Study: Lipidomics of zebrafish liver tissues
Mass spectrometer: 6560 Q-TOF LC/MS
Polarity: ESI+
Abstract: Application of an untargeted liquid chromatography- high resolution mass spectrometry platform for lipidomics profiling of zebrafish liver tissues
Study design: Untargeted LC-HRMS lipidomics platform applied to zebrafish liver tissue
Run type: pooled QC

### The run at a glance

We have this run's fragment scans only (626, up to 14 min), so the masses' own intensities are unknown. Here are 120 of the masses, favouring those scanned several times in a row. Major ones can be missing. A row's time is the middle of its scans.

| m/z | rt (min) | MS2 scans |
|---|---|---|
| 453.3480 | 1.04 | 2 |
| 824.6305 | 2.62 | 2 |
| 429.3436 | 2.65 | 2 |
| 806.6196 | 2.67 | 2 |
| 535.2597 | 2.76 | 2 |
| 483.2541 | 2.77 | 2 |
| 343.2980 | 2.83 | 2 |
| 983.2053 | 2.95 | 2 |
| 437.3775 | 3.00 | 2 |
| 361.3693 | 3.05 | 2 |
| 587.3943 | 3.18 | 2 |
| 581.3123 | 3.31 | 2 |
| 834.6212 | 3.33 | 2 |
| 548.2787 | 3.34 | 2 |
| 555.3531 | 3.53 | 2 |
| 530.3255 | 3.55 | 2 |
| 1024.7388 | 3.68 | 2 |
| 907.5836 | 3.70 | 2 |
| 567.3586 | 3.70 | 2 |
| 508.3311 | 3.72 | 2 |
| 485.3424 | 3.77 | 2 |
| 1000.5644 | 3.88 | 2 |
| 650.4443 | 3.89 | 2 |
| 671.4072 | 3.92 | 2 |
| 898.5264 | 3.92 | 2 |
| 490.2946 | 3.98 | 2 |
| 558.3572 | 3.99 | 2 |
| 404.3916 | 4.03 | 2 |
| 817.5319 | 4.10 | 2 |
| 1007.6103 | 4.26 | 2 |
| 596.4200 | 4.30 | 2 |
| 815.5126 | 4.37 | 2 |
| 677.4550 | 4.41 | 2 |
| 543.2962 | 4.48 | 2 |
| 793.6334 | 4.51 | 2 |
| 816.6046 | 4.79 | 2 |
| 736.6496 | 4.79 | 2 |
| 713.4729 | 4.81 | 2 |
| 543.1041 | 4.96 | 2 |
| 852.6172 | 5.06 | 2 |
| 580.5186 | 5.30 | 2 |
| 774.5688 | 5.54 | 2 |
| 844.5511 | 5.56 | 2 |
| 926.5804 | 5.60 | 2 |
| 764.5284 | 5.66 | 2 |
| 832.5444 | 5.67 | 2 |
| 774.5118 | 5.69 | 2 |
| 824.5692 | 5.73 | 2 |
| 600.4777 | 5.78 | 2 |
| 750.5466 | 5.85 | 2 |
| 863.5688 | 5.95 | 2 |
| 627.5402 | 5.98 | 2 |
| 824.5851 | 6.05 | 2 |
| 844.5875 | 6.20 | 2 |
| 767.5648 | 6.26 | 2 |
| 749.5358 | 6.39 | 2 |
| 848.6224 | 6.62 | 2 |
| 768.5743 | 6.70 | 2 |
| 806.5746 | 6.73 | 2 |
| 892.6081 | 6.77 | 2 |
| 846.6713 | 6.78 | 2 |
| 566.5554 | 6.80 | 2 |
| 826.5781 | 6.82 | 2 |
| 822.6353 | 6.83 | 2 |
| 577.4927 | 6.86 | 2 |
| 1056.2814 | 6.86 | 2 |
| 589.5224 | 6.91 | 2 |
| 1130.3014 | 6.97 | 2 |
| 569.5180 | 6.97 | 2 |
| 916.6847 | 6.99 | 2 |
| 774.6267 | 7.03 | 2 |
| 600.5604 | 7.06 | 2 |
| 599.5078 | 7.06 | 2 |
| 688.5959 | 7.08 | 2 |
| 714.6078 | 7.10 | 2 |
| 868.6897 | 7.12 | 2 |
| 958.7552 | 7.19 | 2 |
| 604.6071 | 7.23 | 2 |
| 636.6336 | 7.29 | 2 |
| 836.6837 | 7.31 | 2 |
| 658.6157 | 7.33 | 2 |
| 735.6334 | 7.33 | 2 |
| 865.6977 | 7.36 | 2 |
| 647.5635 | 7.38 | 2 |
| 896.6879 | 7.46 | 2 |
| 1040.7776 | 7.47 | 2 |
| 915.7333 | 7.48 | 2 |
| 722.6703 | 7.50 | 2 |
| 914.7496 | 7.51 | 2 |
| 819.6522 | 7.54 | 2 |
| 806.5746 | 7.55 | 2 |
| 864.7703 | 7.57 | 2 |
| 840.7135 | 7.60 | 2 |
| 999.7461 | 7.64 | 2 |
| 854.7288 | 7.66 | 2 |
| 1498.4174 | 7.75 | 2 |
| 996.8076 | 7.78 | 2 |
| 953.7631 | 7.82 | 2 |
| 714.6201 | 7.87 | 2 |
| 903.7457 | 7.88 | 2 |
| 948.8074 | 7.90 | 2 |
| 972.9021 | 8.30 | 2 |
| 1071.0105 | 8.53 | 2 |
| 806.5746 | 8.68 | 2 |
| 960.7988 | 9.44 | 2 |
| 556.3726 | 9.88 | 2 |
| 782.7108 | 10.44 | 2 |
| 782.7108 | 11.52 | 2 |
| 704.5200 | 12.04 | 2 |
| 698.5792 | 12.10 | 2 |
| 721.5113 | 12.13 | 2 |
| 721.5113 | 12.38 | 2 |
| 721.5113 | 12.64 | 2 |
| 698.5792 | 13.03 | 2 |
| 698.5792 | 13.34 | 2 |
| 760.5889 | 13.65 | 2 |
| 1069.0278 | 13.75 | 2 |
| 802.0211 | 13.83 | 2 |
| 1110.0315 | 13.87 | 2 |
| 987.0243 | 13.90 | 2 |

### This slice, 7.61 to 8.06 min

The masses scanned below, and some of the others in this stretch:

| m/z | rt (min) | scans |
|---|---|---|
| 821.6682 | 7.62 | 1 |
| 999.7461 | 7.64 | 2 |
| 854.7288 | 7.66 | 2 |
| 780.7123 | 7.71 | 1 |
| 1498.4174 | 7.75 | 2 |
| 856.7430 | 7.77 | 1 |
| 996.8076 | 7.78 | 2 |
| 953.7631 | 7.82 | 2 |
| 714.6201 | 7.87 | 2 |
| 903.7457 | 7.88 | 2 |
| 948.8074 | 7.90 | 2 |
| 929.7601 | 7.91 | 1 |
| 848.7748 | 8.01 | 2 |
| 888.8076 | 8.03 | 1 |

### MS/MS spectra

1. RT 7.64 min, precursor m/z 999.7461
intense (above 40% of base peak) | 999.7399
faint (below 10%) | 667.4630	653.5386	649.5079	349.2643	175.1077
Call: Best ion formula, uncertain: C65H100NaO6+. This ion alone may not settle the call.

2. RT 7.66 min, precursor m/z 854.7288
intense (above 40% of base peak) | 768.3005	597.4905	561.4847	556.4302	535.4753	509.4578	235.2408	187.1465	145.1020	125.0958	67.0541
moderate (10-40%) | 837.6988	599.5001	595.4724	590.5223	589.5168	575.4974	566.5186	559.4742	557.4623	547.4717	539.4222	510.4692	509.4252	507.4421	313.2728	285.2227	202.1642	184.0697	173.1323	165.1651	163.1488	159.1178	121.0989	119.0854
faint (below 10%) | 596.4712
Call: Level 4: C54H96NO6+.
Peaks: 67.0541 = C5H7+; 119.0854 = C9H11+; 125.0958 = C8H13O+; 145.1020 = C11H13+; 163.1488 = C12H19+; 173.1323 = C13H17+; 235.2408 = C17H31+; 285.2227 = C20H29O+; 313.2728 = C19H37O3+; 507.4421 = C32H59O4+; 509.4252 = C34H55NO2+•; 509.4578 = C32H61O4+; 510.4692 = C35H60NO+; 535.4753 = C37H61NO+•; 547.4717 = C35H63O4+; 559.4742 = C36H63O4+; 561.4847 = C36H65O4+; 589.5168 = C38H69O4+; 590.5223 = C38H70O4+•; 595.4724 = C39H63O4+; 597.4905 = C39H65O4+; 599.5001 = C39H67O4+; 837.6988 = C54H93O6+ (loss of NH3)

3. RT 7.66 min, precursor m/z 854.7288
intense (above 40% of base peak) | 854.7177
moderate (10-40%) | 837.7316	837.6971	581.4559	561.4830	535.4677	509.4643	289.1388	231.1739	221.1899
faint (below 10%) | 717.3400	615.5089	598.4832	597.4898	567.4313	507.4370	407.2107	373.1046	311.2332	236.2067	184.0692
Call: The ion is C54H96NO6+.

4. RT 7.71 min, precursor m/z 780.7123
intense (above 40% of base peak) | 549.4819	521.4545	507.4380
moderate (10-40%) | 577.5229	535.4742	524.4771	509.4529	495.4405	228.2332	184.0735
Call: The ion is C48H94NO6+.
Peaks: 228.2332 = C14H30NO+; 495.4405 = C31H59O4+; 507.4380 = C32H59O4+; 509.4529 = C32H61O4+; 521.4545 = C33H61O4+; 535.4742 = C34H63O4+

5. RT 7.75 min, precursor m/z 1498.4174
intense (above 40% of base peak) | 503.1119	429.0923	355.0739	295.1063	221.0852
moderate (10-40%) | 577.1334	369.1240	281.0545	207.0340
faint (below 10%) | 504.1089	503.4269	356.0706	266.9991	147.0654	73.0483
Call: Reads as siloxane background ion.

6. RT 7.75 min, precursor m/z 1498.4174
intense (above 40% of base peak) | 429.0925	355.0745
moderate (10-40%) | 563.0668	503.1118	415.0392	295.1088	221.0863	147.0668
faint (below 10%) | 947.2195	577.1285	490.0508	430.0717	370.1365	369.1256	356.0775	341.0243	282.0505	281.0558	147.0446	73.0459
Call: Reads as siloxane background ion.

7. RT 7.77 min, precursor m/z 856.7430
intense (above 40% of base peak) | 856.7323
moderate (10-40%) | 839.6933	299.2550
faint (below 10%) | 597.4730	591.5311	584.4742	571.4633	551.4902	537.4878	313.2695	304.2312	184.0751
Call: Best ion formula, uncertain: C54H98NO6+.

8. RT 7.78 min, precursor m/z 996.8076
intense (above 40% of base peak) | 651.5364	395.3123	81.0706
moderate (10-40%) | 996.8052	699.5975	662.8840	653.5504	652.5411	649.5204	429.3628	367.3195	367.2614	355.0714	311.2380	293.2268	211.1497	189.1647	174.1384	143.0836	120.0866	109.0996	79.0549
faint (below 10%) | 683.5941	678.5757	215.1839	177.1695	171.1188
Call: The ion is C65H106NO6+. Class: Glycerolipids.
Peaks: 79.0549 = C6H7+; 81.0706 = C6H9+; 189.1647 = C14H21+; 293.2268 = C22H29+; 311.2380 = C22H31O+; 367.2614 = C25H35O2+; 367.3195 = C23H43O3+; 649.5204 = C43H69O4+; 653.5504 = C43H73O4+; 683.5941 = C45H79O4+; 699.5975 = C48H77NO2+•; 996.8052 = C65H106NO6+ precursor

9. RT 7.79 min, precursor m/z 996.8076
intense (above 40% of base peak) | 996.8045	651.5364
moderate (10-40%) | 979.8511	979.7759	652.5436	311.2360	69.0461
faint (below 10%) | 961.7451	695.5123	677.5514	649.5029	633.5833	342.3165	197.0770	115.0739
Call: The ion is C65H106NO6+.
Peaks: 311.2360 = C22H31O+; 342.3165 = C24H40N+; 633.5833 = C41H77O4+; 649.5029 = C42H67NO4+•; 651.5364 = C43H71O4+; 652.5436 = C46H70NO+; 677.5514 = C45H73O4+; 695.5123 = C43H69NO6+•; 979.7759 = C65H103O6+ (loss of NH3); 996.8045 = C65H106NO6+ precursor

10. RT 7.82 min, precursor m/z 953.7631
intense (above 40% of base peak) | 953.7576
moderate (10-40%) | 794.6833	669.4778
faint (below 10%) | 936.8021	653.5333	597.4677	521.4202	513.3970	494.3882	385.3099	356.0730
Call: The ion is C61H102NaO6+. This ion alone may not settle the call.

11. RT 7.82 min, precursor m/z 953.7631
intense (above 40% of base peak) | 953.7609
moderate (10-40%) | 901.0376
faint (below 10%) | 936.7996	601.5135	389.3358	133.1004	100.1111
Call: The ion is C61H102NaO6+. This ion alone may not settle the call.

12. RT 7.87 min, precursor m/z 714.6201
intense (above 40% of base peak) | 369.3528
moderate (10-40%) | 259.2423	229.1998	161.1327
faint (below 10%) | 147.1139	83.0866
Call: Fragments are those of a cholesteryl ester. Mass fits CE 22:6, C49H76O2, as [M+NH4]+. The chain is known only by its carbons and double bonds.
Peaks: 161.1327 = C12H17+; 259.2423 = C19H31+; 369.3528 = C27H45+

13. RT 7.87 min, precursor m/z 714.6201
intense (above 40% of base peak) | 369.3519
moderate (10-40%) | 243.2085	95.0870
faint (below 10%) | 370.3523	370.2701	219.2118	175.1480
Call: Level 3: CE 22:6 | C49H76O2 | [M+NH4]+. The chain is known only by its carbons and double bonds.
Peaks: 175.1480 = C13H19+; 219.2118 = C16H27+; 369.3519 = C27H45+

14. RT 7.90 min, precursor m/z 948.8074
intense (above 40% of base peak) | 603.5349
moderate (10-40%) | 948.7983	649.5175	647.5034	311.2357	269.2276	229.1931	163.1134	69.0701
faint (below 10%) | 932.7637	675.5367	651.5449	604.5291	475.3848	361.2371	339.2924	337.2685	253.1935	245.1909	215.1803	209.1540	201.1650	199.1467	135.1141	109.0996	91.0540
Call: triacylglycerol; TG 58:8; C61H102O6; [M+NH4]+.
Peaks: 69.0701 = C5H9+; 91.0540 = C7H7+; 199.1467 = C15H19+; 209.1540 = C13H21O2+; 215.1803 = C16H23+; 245.1909 = C17H25O+; 253.1935 = C19H25+; 269.2276 = C20H29+; 311.2357 = C22H31O+; 361.2371 = C22H33O4+; 603.5349 = C39H71O4+; 604.5291 = C38H70NO4+; 647.5034 = C43H67O4+; 649.5175 = C43H69O4+; 675.5367 = C45H71O4+; 932.7637 = C60H102NO6+ (loss of CH4); 948.7983 = C61H106NO6+ precursor

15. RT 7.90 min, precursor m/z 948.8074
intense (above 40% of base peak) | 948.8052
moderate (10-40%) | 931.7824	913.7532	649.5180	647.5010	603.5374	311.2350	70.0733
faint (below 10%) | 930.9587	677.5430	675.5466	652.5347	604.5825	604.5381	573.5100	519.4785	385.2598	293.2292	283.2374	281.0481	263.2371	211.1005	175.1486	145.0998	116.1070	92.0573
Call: The ion is C61H106NO6+. Class: Glycerolipids.
Peaks: 175.1486 = C13H19+; 263.2371 = C18H31O+; 311.2350 = C22H31O+; 385.2598 = C21H37O6+; 519.4785 = C34H63O3+; 573.5100 = C34H69O6+; 604.5825 = C43H74N+; 647.5010 = C43H67O4+; 649.5180 = C43H69O4+; 675.5466 = C41H73NO6+•; 948.8052 = C61H106NO6+ precursor

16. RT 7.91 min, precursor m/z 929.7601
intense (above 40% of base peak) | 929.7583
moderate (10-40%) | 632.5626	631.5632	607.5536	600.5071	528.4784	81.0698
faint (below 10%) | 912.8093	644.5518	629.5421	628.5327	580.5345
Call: Best ion formula, uncertain: C61H99O6+. The selected precursor is its M+2 isotope peak.

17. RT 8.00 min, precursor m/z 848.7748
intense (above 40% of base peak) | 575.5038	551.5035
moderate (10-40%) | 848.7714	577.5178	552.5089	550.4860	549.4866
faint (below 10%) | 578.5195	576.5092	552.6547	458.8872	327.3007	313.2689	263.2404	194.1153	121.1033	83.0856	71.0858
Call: triacylglycerol; TG 50:2; C53H98O6; [M+NH4]+. Only the total of carbons and double bonds is known.
Peaks: 71.0858 = C5H11+; 83.0856 = C6H11+; 549.4866 = C35H65O4+; 550.4860 = C34H64NO4+; 551.5035 = C35H67O4+; 575.5038 = C37H67O4+; 577.5178 = C37H69O4+; 848.7714 = C53H102NO6+ precursor

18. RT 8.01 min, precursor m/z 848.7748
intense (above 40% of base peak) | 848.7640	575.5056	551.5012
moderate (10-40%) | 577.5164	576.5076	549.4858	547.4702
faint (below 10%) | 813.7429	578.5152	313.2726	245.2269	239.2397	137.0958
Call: [M+NH4]+ of TG 50:2, C53H98O6 (rule-based lipid annotation). Sum composition; the individual chains are not resolved.
Peaks: 137.0958 = C9H13O+; 245.2269 = C18H29+; 313.2726 = C19H37O3+; 547.4702 = C35H63O4+; 549.4858 = C35H65O4+; 551.5012 = C35H67O4+; 575.5056 = C37H67O4+; 577.5164 = C37H69O4+; 578.5152 = C36H68NO4+; 848.7640 = C53H102NO6+ precursor

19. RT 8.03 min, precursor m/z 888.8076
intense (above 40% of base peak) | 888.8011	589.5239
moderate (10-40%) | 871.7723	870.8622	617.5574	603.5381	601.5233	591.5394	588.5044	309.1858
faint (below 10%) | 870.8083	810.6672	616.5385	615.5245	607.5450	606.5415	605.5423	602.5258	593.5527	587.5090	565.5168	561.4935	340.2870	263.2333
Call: The ion is C56H106NO6+. Class: Glycerolipids.
Peaks: 309.1858 = C21H25O2+; 565.5168 = C36H69O4+; 593.5527 = C38H73O4+; 606.5415 = C38H72NO4+; 616.5385 = C40H72O4+•; 871.7723 = C56H103O6+ (loss of NH3); 888.8011 = C56H106NO6+ precursor

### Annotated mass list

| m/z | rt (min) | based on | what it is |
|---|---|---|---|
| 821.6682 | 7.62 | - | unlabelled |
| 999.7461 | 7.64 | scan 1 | tentatively C65H100NaO6+ |
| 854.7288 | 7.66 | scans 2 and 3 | C54H96NO6+ |
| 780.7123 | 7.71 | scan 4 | C48H94NO6+ |
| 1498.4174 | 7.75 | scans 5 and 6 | probably a siloxane background ion |
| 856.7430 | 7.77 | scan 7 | tentatively C54H98NO6+ |
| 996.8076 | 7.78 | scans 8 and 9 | C65H106NO6+ |
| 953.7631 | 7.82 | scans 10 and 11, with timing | probably [M+Na]+ of the molecule that gives 948.8074 (TG 58:8) |
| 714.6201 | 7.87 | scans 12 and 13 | CE 22:6, C49H76O2 [M+NH4]+ |
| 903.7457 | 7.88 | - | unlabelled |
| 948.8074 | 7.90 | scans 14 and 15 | TG 58:8, C61H102O6 [M+NH4]+ |
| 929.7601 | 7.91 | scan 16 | perhaps an isotope peak of C61H99O6+ |
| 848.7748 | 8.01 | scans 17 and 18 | TG 50:2, C53H98O6 [M+NH4]+ |
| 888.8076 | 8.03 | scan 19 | C56H106NO6+ |

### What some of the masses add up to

- At 7.90 min, 2 masses probably come from one molecule, TG 58:8 (C61H102O6): 948.8074 [M+NH4]+ and 953.7631 [M+Na]+.